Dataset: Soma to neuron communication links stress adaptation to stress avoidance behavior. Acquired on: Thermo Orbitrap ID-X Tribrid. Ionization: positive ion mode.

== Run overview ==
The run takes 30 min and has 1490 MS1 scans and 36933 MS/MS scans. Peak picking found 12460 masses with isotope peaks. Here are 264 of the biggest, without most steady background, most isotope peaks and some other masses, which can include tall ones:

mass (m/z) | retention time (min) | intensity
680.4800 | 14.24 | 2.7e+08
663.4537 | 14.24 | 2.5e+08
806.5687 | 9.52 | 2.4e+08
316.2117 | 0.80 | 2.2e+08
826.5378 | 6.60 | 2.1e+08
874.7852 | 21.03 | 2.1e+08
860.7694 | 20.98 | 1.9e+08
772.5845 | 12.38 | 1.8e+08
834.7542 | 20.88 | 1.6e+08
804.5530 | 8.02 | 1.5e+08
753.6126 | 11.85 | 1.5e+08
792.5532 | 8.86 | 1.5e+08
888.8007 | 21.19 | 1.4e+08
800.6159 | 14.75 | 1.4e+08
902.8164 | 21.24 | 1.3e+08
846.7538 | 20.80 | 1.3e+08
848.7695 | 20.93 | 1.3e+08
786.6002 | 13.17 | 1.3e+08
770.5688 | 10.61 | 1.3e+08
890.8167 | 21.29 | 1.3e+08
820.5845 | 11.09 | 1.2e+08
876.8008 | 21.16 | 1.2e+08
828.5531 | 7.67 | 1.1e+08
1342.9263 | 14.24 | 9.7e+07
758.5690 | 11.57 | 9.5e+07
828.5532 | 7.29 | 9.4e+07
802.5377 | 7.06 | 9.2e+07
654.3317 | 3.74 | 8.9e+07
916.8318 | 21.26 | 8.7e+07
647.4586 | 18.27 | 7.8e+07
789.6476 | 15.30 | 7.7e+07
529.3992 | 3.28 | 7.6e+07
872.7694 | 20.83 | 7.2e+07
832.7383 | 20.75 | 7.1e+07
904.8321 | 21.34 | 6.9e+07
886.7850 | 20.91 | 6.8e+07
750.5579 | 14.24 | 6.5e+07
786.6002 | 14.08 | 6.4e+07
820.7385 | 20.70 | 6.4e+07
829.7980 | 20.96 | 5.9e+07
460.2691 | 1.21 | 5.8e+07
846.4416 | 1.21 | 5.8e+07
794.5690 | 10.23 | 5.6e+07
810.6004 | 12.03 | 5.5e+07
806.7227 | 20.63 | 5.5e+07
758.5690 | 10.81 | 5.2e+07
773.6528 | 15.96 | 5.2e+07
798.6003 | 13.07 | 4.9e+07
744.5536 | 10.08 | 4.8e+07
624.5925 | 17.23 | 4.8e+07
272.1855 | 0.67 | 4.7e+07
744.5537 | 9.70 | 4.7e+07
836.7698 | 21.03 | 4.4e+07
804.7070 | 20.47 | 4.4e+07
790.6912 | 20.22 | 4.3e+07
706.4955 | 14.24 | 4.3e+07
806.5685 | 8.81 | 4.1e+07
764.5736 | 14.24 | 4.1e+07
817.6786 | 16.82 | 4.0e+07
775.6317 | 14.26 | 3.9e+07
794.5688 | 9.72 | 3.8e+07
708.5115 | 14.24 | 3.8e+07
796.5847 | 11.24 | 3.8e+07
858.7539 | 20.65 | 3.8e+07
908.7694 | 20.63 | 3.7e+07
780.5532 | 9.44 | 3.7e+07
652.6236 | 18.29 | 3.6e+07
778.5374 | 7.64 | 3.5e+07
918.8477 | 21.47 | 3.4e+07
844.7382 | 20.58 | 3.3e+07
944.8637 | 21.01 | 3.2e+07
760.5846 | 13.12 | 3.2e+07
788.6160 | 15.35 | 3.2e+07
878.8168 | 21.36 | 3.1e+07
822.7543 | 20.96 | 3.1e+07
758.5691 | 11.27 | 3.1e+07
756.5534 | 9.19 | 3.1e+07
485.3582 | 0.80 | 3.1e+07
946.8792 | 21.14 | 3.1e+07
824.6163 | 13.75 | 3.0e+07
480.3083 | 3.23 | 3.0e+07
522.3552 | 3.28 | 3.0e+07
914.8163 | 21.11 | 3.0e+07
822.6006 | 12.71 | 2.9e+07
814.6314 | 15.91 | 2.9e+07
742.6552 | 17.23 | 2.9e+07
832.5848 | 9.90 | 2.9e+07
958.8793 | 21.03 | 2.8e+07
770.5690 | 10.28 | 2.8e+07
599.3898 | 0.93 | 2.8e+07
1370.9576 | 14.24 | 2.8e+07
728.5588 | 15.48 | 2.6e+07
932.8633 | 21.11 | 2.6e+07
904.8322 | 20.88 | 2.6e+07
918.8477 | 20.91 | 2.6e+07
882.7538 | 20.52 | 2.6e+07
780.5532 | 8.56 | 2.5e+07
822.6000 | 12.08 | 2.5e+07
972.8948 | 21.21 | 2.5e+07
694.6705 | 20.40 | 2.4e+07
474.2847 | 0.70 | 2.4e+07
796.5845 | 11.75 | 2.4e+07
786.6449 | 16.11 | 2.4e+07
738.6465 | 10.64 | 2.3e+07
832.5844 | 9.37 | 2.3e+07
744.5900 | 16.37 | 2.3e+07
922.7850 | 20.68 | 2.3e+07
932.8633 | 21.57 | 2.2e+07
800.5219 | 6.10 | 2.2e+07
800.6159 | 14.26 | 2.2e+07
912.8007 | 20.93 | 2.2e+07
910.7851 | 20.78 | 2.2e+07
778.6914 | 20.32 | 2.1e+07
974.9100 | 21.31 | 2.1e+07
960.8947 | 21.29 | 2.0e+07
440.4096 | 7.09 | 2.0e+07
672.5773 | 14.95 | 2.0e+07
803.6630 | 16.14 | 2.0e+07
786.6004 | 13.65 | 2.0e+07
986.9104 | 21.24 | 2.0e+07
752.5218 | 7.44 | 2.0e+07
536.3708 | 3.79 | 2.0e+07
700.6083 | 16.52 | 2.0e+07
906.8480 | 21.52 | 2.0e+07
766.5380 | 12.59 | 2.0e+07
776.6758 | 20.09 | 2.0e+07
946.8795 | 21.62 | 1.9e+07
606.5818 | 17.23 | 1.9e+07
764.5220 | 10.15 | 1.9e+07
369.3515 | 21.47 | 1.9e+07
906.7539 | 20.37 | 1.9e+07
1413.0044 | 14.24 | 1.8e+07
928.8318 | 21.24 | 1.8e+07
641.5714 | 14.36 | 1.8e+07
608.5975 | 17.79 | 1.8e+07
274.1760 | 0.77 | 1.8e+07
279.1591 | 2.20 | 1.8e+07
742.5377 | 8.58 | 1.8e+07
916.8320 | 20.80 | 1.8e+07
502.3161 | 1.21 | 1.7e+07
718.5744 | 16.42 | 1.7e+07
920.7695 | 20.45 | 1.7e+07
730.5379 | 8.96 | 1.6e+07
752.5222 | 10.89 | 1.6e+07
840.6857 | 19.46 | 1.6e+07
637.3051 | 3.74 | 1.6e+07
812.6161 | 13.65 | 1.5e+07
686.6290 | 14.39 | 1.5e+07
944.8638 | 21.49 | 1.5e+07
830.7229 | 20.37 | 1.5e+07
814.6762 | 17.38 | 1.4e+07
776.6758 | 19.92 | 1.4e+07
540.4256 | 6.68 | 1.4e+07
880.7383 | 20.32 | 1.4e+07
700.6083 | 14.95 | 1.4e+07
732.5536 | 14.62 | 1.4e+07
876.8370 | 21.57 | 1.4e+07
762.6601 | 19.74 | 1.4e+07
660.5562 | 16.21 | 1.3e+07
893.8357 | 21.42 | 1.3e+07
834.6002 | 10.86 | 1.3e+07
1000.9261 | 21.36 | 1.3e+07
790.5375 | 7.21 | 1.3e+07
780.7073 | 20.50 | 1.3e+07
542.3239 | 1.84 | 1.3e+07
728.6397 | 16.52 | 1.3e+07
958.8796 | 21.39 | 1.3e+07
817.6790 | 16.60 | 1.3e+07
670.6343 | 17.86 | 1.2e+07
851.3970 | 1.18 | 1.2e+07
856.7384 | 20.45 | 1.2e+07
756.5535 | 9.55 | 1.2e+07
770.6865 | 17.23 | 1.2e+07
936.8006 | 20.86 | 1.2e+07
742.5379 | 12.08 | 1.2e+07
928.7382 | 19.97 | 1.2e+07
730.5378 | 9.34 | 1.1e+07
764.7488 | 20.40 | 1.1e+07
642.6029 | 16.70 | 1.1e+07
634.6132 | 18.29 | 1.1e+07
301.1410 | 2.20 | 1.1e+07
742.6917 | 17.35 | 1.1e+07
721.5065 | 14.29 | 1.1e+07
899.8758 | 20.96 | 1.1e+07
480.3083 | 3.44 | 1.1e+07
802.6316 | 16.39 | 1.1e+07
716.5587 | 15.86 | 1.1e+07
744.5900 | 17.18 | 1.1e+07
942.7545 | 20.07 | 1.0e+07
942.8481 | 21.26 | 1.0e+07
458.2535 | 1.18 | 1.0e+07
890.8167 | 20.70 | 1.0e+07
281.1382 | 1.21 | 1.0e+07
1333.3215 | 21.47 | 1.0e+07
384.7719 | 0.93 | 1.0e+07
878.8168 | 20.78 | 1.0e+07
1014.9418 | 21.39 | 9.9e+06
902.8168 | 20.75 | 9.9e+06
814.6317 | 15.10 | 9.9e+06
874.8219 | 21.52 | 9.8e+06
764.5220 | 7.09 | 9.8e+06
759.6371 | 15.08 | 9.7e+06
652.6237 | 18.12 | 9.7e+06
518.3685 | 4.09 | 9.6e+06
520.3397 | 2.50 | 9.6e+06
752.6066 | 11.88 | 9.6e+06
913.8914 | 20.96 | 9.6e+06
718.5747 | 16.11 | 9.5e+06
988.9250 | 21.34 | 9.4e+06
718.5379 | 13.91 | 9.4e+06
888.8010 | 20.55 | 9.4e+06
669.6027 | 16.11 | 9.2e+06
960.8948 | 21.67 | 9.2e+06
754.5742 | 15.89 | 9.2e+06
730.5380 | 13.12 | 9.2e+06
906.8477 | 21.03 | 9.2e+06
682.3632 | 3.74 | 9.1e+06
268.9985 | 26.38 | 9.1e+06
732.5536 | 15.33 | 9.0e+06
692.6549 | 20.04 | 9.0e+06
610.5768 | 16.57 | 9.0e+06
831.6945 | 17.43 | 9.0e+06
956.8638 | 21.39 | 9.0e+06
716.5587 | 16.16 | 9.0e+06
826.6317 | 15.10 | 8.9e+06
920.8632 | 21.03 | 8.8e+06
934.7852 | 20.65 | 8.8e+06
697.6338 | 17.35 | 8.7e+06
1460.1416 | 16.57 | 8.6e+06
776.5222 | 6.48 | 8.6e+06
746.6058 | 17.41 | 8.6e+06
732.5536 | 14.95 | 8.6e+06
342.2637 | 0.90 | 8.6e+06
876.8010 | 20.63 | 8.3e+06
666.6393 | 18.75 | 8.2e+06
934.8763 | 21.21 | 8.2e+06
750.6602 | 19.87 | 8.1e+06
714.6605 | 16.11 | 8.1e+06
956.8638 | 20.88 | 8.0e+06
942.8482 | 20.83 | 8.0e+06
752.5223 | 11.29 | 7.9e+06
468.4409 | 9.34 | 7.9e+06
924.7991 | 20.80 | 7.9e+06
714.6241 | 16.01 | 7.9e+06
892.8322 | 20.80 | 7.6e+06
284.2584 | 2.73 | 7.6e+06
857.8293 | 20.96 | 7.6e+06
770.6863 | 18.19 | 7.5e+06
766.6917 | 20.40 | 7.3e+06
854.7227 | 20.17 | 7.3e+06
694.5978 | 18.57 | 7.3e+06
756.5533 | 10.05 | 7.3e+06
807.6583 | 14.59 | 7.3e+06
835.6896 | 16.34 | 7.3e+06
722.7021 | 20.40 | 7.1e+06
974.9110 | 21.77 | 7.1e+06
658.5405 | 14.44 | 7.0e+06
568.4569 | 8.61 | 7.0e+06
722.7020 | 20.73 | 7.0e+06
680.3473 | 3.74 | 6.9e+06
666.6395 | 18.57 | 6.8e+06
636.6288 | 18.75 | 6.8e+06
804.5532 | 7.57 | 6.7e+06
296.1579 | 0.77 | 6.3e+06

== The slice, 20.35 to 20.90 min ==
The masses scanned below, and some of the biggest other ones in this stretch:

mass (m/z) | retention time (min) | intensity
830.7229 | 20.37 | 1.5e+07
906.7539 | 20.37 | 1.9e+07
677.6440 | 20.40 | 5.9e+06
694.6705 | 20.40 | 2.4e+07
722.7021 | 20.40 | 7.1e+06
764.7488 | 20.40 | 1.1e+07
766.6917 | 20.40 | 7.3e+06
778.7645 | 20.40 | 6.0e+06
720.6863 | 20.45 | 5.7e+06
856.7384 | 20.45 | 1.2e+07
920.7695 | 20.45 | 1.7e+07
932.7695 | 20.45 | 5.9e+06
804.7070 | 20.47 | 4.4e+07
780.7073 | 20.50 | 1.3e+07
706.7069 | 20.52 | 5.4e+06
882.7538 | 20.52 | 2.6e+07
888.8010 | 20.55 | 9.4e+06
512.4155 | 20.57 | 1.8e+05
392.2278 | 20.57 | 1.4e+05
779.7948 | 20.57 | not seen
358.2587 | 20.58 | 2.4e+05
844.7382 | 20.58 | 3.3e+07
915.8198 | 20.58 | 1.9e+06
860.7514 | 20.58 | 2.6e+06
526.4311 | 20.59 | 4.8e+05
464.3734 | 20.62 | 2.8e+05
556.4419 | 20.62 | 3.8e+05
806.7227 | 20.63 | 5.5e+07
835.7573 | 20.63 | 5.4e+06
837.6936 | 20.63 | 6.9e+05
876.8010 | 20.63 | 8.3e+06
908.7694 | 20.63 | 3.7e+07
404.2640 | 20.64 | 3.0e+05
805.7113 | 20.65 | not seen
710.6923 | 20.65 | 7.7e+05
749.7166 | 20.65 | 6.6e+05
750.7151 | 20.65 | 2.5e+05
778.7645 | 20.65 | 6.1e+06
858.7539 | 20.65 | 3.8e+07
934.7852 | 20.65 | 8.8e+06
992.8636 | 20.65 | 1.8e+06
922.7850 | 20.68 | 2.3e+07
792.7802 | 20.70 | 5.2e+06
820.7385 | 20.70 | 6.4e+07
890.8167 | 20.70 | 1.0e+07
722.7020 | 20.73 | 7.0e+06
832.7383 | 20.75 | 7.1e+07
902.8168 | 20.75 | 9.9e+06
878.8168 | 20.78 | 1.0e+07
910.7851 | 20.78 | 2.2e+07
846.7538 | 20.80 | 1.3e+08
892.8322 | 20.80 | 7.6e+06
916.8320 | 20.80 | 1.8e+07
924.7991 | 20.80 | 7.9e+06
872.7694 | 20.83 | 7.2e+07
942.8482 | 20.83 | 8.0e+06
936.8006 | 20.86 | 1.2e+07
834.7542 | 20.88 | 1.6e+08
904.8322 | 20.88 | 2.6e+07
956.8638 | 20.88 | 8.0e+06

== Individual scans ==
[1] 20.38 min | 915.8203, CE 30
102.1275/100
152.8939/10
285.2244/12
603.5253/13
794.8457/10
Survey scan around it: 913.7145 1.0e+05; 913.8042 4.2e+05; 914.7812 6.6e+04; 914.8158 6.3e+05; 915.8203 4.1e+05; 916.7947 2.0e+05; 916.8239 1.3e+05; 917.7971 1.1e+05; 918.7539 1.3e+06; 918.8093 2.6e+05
Ion formula C58H108NO6+; adduct and structure open. What was isolated is the M+1 isotope of that ion.

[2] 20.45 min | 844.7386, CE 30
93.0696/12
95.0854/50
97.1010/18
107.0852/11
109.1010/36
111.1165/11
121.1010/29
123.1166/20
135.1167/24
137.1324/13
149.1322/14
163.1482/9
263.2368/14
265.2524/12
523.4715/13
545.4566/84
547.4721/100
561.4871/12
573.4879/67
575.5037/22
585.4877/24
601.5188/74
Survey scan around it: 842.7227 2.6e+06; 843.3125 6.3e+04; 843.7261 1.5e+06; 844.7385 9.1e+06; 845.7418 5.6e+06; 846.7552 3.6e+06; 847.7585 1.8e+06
triacylglycerol; TG 50:4; C53H94O6; [M+NH4]+. Only the total of carbons and double bonds is known.
Peak assignments: 93.0696: C7H9+; 95.0854: C7H11+; 97.1010: C7H13+; 107.0852: C8H11+; 109.1010: C8H13+; 111.1165: C8H15+; 121.1010: C9H13+; 123.1166: C9H15+; 135.1167: C10H15+; 137.1324: C10H17+; 149.1322: C11H17+; 163.1482: C12H19+; 263.2368: C18H31O+; 265.2524: C18H33O+; 523.4715: C33H63O4+; 545.4566: C35H61O4+; 547.4721: C35H63O4+; 561.4871: C36H65O4+; 573.4879: C37H65O4+; 575.5037: C37H67O4+; 585.4877: C38H65O4+; 601.5188: C39H69O4+

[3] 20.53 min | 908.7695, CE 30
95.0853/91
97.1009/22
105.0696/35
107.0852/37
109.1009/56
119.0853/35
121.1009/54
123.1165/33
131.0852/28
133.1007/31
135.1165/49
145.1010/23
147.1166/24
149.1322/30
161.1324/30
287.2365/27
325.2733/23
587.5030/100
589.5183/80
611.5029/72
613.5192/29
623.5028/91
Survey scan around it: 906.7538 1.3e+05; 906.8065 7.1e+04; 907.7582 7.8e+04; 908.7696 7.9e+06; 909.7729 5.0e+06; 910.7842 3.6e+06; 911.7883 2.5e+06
Level 3: TG 55:7 | C58H98O6 | [M+NH4]+.
Peak assignments: 95.0853: C7H11+; 97.1009: C7H13+; 105.0696: C8H9+; 107.0852: C8H11+; 109.1009: C8H13+; 119.0853: C9H11+; 121.1009: C9H13+; 123.1165: C9H15+; 131.0852: C10H11+; 133.1007: C10H13+; 135.1165: C10H15+; 145.1010: C11H13+; 147.1166: C11H15+; 149.1322: C11H17+; 161.1324: C12H17+; 287.2365: C20H31O+; 325.2733: C20H37O3+; 587.5030: C38H67O4+; 589.5183: C38H69O4+; 611.5029: C40H67O4+; 613.5192: C40H69O4+; 623.5028: C41H67O4+

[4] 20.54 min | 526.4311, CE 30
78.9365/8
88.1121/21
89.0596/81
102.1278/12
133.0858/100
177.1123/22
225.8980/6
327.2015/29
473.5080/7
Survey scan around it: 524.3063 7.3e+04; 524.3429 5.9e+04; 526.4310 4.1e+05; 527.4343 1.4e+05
Ion formula C27H60NO8+; adduct and structure open.
Peak assignments: 327.2015: C14H31O8+

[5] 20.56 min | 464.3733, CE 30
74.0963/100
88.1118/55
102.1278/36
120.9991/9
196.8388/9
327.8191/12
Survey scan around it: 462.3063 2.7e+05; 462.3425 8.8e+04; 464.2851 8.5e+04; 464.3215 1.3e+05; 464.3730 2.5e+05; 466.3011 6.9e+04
Ion formula C28H50NO4+; adduct and structure open.
Peak assignments: 74.0963: C4H12N+; 88.1118: C5H14N+; 102.1278: C6H16N+

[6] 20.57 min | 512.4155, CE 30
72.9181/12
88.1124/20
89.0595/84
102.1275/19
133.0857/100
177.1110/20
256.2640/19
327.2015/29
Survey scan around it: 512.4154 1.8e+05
Ion C26H58NO8+, likely [M+NH4]+ of C26H54O8; structure open.
Peak assignments: 89.0595: C4H9O2+; 133.0857: C6H13O3+; 177.1110: C8H17O4+; 256.2640: C16H34NO+; 327.2015: C14H31O8+

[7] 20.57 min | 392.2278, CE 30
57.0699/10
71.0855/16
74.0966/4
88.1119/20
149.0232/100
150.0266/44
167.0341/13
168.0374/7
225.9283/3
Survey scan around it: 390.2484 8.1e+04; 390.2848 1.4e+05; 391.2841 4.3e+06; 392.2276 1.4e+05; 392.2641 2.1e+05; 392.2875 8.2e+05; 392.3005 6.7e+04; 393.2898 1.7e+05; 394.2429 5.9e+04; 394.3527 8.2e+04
Tentative composition C18H34NO8+. This spectrum alone may not be enough to confirm it. The spectrum may be mixed.
Peak assignments: 57.0699: C4H9+; 71.0855: C5H11+; 149.0232: C8H5O3+; 167.0341: C8H7O4+

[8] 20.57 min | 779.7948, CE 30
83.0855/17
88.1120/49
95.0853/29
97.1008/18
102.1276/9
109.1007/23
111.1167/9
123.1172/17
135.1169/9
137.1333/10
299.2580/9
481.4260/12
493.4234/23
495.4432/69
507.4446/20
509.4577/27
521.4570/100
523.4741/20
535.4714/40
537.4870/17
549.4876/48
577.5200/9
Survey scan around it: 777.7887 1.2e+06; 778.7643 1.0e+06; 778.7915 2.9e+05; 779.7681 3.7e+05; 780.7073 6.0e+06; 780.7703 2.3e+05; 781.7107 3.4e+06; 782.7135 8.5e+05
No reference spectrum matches. Formula: undetermined. By mass alone: 135.1169 C10H15+, 111.1167 C8H15+, 109.1007 C8H13+, 102.1276 C6H16N+, 97.1008 C7H13+, 95.0853 C7H11+, 88.1120 C5H14N+, 83.0855 C6H11+.

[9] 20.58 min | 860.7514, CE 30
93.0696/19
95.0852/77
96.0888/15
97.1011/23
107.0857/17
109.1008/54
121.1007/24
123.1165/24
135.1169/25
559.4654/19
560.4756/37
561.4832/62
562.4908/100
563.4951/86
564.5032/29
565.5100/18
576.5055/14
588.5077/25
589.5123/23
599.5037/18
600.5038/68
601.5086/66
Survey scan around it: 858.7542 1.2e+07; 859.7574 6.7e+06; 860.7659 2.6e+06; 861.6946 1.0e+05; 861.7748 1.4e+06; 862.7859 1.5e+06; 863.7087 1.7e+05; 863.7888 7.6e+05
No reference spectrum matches. Formula: undetermined. By mass alone: 135.1169 C10H15+, 123.1165 C9H15+, 121.1007 C9H13+, 109.1008 C8H13+, 107.0857 C8H11+, 97.1011 C7H13+, 95.0852 C7H11+, 93.0696 C7H9+.

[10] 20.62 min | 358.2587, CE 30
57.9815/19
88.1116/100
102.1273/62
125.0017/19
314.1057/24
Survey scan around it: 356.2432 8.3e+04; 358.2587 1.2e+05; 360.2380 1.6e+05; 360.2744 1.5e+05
Tentative composition C19H36NO5+.
Peak assignments: 88.1116: C5H14N+; 102.1273: C6H16N+

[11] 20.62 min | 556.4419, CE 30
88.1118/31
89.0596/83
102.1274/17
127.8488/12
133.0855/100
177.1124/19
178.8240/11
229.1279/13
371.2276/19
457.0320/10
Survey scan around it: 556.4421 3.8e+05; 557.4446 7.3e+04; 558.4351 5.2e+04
Ion formula C28H62NO9+; adduct and structure open.
Peak assignments: 89.0596: C4H9O2+; 133.0855: C6H13O3+; 177.1124: C8H17O4+; 371.2276: C16H35O9+

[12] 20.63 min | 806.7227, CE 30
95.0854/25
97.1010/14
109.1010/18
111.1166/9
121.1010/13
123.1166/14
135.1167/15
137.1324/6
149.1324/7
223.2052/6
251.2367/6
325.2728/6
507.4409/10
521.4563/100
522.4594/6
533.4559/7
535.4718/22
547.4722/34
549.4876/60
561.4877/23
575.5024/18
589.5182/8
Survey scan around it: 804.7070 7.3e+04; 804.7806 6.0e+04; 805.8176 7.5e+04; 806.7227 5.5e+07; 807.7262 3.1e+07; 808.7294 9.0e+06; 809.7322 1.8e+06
[M+NH4]+ of TG 47:2, C50H92O6 (rule-based lipid annotation). Only the total of carbons and double bonds is known.
Peak assignments: 95.0854: C7H11+; 97.1010: C7H13+; 109.1010: C8H13+; 111.1166: C8H15+; 121.1010: C9H13+; 123.1166: C9H15+; 135.1167: C10H15+; 137.1324: C10H17+; 149.1324: C11H17+; 223.2052: C15H27O+; 251.2367: C17H31O+; 325.2728: C20H37O3+; 507.4409: C32H59O4+; 521.4563: C33H61O4+; 533.4559: C34H61O4+; 535.4718: C34H63O4+; 547.4722: C35H63O4+; 549.4876: C35H65O4+; 561.4877: C36H65O4+; 575.5024: C37H67O4+; 589.5182: C38H69O4+

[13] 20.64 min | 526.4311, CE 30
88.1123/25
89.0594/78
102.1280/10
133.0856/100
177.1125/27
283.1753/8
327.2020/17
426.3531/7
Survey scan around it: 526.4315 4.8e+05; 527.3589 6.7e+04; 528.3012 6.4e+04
Ion formula C27H60NO8+; adduct and structure open.
Peak assignments: 283.1753: C12H27O7+

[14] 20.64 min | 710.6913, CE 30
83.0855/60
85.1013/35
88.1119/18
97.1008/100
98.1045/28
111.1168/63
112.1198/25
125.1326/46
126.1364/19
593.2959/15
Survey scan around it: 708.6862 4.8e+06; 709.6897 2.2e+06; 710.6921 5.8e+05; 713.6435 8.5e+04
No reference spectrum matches. Tentative formulas, best first: C47H88N3O+ 0.36. By mass alone: 125.1326 C9H17+, 111.1168 C8H15+, 97.1008 C7H13+, 88.1119 C5H14N+, 85.1013 C6H13+, 83.0855 C6H11+.

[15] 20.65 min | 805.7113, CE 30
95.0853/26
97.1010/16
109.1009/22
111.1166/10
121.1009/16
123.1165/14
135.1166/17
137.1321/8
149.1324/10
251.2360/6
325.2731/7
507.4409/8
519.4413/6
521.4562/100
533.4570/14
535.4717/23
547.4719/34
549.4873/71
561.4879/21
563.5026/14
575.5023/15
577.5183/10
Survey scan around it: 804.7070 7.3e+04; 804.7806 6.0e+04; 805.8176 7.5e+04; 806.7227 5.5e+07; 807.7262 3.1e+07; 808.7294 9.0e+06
Tentative composition C50H94NO6+.

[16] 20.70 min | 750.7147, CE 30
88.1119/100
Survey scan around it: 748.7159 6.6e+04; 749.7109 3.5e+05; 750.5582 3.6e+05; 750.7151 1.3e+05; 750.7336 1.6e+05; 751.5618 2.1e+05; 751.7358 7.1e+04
Tentative composition C51H92NO2+. A better scan would help confirm this. The spectrum may be mixed.

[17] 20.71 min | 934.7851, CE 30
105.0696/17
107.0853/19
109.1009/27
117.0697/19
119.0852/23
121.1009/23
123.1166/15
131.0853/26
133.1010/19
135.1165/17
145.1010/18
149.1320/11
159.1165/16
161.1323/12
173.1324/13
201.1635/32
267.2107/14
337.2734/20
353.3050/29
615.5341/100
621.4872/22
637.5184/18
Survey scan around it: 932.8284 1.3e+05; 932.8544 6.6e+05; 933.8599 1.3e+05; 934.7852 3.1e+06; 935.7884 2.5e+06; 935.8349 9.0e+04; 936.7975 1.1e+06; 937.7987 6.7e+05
Ion C60H104NO6+, likely [M+NH4]+ of C60H100O6; structure open.
Peak assignments: 105.0696: C8H9+; 107.0853: C8H11+; 109.1009: C8H13+; 117.0697: C9H9+; 119.0852: C9H11+; 121.1009: C9H13+; 123.1166: C9H15+; 131.0853: C10H11+; 133.1010: C10H13+; 135.1165: C10H15+; 145.1010: C11H13+; 149.1320: C11H17+; 159.1165: C12H15+; 161.1323: C12H17+; 173.1324: C13H17+; 201.1635: C15H21+; 267.2107: C20H27+; 337.2734: C21H37O3+; 353.3050: C22H41O3+; 615.5341: C40H71O4+; 621.4872: C41H65O4+; 637.5184: C42H69O4+

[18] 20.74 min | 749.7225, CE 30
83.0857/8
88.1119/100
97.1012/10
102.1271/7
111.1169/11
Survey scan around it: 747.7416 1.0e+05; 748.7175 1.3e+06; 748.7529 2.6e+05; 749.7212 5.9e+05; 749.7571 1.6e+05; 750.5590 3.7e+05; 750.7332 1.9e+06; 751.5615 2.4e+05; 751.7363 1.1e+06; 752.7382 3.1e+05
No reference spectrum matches. Formula: undetermined. By mass alone: 111.1169 C8H15+, 102.1271 C6H16N+, 97.1012 C7H13+, 88.1119 C5H14N+, 83.0857 C6H11+.

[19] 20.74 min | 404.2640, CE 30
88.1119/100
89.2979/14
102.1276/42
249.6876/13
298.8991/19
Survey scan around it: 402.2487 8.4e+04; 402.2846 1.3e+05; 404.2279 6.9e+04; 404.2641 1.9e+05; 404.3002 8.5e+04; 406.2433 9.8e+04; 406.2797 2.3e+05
Tentative composition C20H38NO7+. A better scan would help confirm this.
Peak assignments: 88.1119: C5H14N+; 102.1276: C6H16N+

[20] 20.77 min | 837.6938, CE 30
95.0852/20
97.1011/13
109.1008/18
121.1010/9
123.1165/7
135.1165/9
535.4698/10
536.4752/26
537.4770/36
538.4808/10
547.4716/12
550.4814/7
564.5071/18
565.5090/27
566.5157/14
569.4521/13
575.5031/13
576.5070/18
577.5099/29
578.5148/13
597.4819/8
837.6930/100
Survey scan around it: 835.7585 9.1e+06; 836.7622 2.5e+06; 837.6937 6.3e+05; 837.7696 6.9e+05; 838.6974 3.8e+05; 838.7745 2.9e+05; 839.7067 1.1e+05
Ion formula C52H94NaO6+; adduct and structure open. The spectrum may be mixed.
Peak assignments: 95.0852: C7H11+; 97.1011: C7H13+; 109.1008: C8H13+; 121.1010: C9H13+; 123.1165: C9H15+; 135.1165: C10H15+; 547.4716: C35H63O4+; 569.4521: C35H62NaO4+; 575.5031: C37H67O4+; 837.6930: C52H94NaO6+ precursor

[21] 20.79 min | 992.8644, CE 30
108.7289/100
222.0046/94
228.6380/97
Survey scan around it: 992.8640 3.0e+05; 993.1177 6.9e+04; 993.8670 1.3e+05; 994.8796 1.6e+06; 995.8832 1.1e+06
Ion formula C64H114NO6+; adduct and structure open. A better scan would help confirm this. Much of the strong signal is not assigned to this ion.

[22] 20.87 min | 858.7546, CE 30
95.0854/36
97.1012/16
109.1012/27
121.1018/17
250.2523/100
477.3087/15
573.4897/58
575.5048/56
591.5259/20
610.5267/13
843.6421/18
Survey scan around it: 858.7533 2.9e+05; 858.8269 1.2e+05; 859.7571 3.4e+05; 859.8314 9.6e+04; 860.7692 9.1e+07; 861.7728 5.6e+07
Ion formula C54H100NO6+; adduct and structure open.
Peak assignments: 95.0854: C7H11+; 97.1012: C7H13+; 109.1012: C8H13+; 121.1018: C9H13+; 250.2523: C17H32N+

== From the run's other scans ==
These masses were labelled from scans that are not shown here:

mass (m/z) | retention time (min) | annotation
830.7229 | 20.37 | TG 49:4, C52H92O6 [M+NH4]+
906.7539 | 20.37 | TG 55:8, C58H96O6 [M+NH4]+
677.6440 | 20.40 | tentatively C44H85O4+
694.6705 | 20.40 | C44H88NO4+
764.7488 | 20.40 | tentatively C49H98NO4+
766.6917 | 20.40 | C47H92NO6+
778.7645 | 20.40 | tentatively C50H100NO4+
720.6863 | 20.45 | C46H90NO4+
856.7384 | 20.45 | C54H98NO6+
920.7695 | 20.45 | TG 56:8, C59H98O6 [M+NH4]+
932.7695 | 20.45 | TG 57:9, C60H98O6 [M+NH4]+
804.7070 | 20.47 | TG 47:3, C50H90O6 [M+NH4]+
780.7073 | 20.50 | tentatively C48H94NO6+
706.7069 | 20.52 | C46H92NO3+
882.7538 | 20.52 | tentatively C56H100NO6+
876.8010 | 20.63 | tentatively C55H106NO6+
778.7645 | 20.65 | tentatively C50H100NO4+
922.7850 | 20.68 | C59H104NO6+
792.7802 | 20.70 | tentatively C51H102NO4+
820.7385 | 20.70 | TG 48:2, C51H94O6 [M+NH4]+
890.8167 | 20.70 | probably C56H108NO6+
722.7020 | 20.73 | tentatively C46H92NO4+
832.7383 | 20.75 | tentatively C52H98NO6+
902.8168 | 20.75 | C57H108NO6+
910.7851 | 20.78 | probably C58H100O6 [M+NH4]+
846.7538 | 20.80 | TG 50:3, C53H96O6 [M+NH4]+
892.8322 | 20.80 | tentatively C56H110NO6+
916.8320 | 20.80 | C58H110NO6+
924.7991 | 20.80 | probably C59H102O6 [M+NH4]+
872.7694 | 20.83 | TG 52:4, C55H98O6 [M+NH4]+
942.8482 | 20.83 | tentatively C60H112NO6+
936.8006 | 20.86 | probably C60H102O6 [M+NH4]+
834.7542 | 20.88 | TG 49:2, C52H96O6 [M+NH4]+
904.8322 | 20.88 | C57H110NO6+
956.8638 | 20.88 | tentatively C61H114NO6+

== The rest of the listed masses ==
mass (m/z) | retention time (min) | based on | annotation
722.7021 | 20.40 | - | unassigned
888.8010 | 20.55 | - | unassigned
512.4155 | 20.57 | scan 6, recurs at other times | probably C26H54O8 [M+NH4]+ (perhaps background, or a peak's tail)
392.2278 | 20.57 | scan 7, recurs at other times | tentatively C18H34NO8+ (the spectrum may be mixed) (perhaps background, or a peak's tail)
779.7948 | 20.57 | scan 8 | unassigned
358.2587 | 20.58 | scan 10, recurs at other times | tentatively C19H36NO5+ (perhaps background, or a peak's tail)
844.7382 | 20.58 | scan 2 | TG 50:4, C53H94O6 [M+NH4]+
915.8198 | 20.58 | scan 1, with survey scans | probably an isotope peak of 914.8166
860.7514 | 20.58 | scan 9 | unassigned
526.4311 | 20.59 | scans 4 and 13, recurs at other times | C27H60NO8+ (perhaps background, or a peak's tail)
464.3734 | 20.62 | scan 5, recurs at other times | C28H50NO4+ (perhaps background, or a peak's tail)
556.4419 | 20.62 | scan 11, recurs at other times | C28H62NO9+ (perhaps background, or a peak's tail)
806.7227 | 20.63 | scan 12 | TG 47:2, C50H92O6 [M+NH4]+
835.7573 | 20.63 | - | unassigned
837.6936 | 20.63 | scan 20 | C52H94NaO6+ (the spectrum may be mixed)
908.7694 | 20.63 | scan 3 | TG 55:7, C58H98O6 [M+NH4]+
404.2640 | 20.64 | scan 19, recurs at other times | tentatively C20H38NO7+ (perhaps background, or a peak's tail)
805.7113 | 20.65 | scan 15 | perhaps an isotope peak of C50H94NO6+ (not in the survey scan, so doubtful)
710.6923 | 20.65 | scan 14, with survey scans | probably an isotope peak of 708.6862
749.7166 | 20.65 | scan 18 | unassigned
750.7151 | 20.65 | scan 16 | tentatively C51H92NO2+ (the spectrum may be mixed)
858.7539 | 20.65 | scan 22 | C54H100NO6+
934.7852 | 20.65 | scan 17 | probably C60H100O6 [M+NH4]+
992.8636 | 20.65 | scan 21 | probably C64H114NO6+ (the spectrum may be mixed)
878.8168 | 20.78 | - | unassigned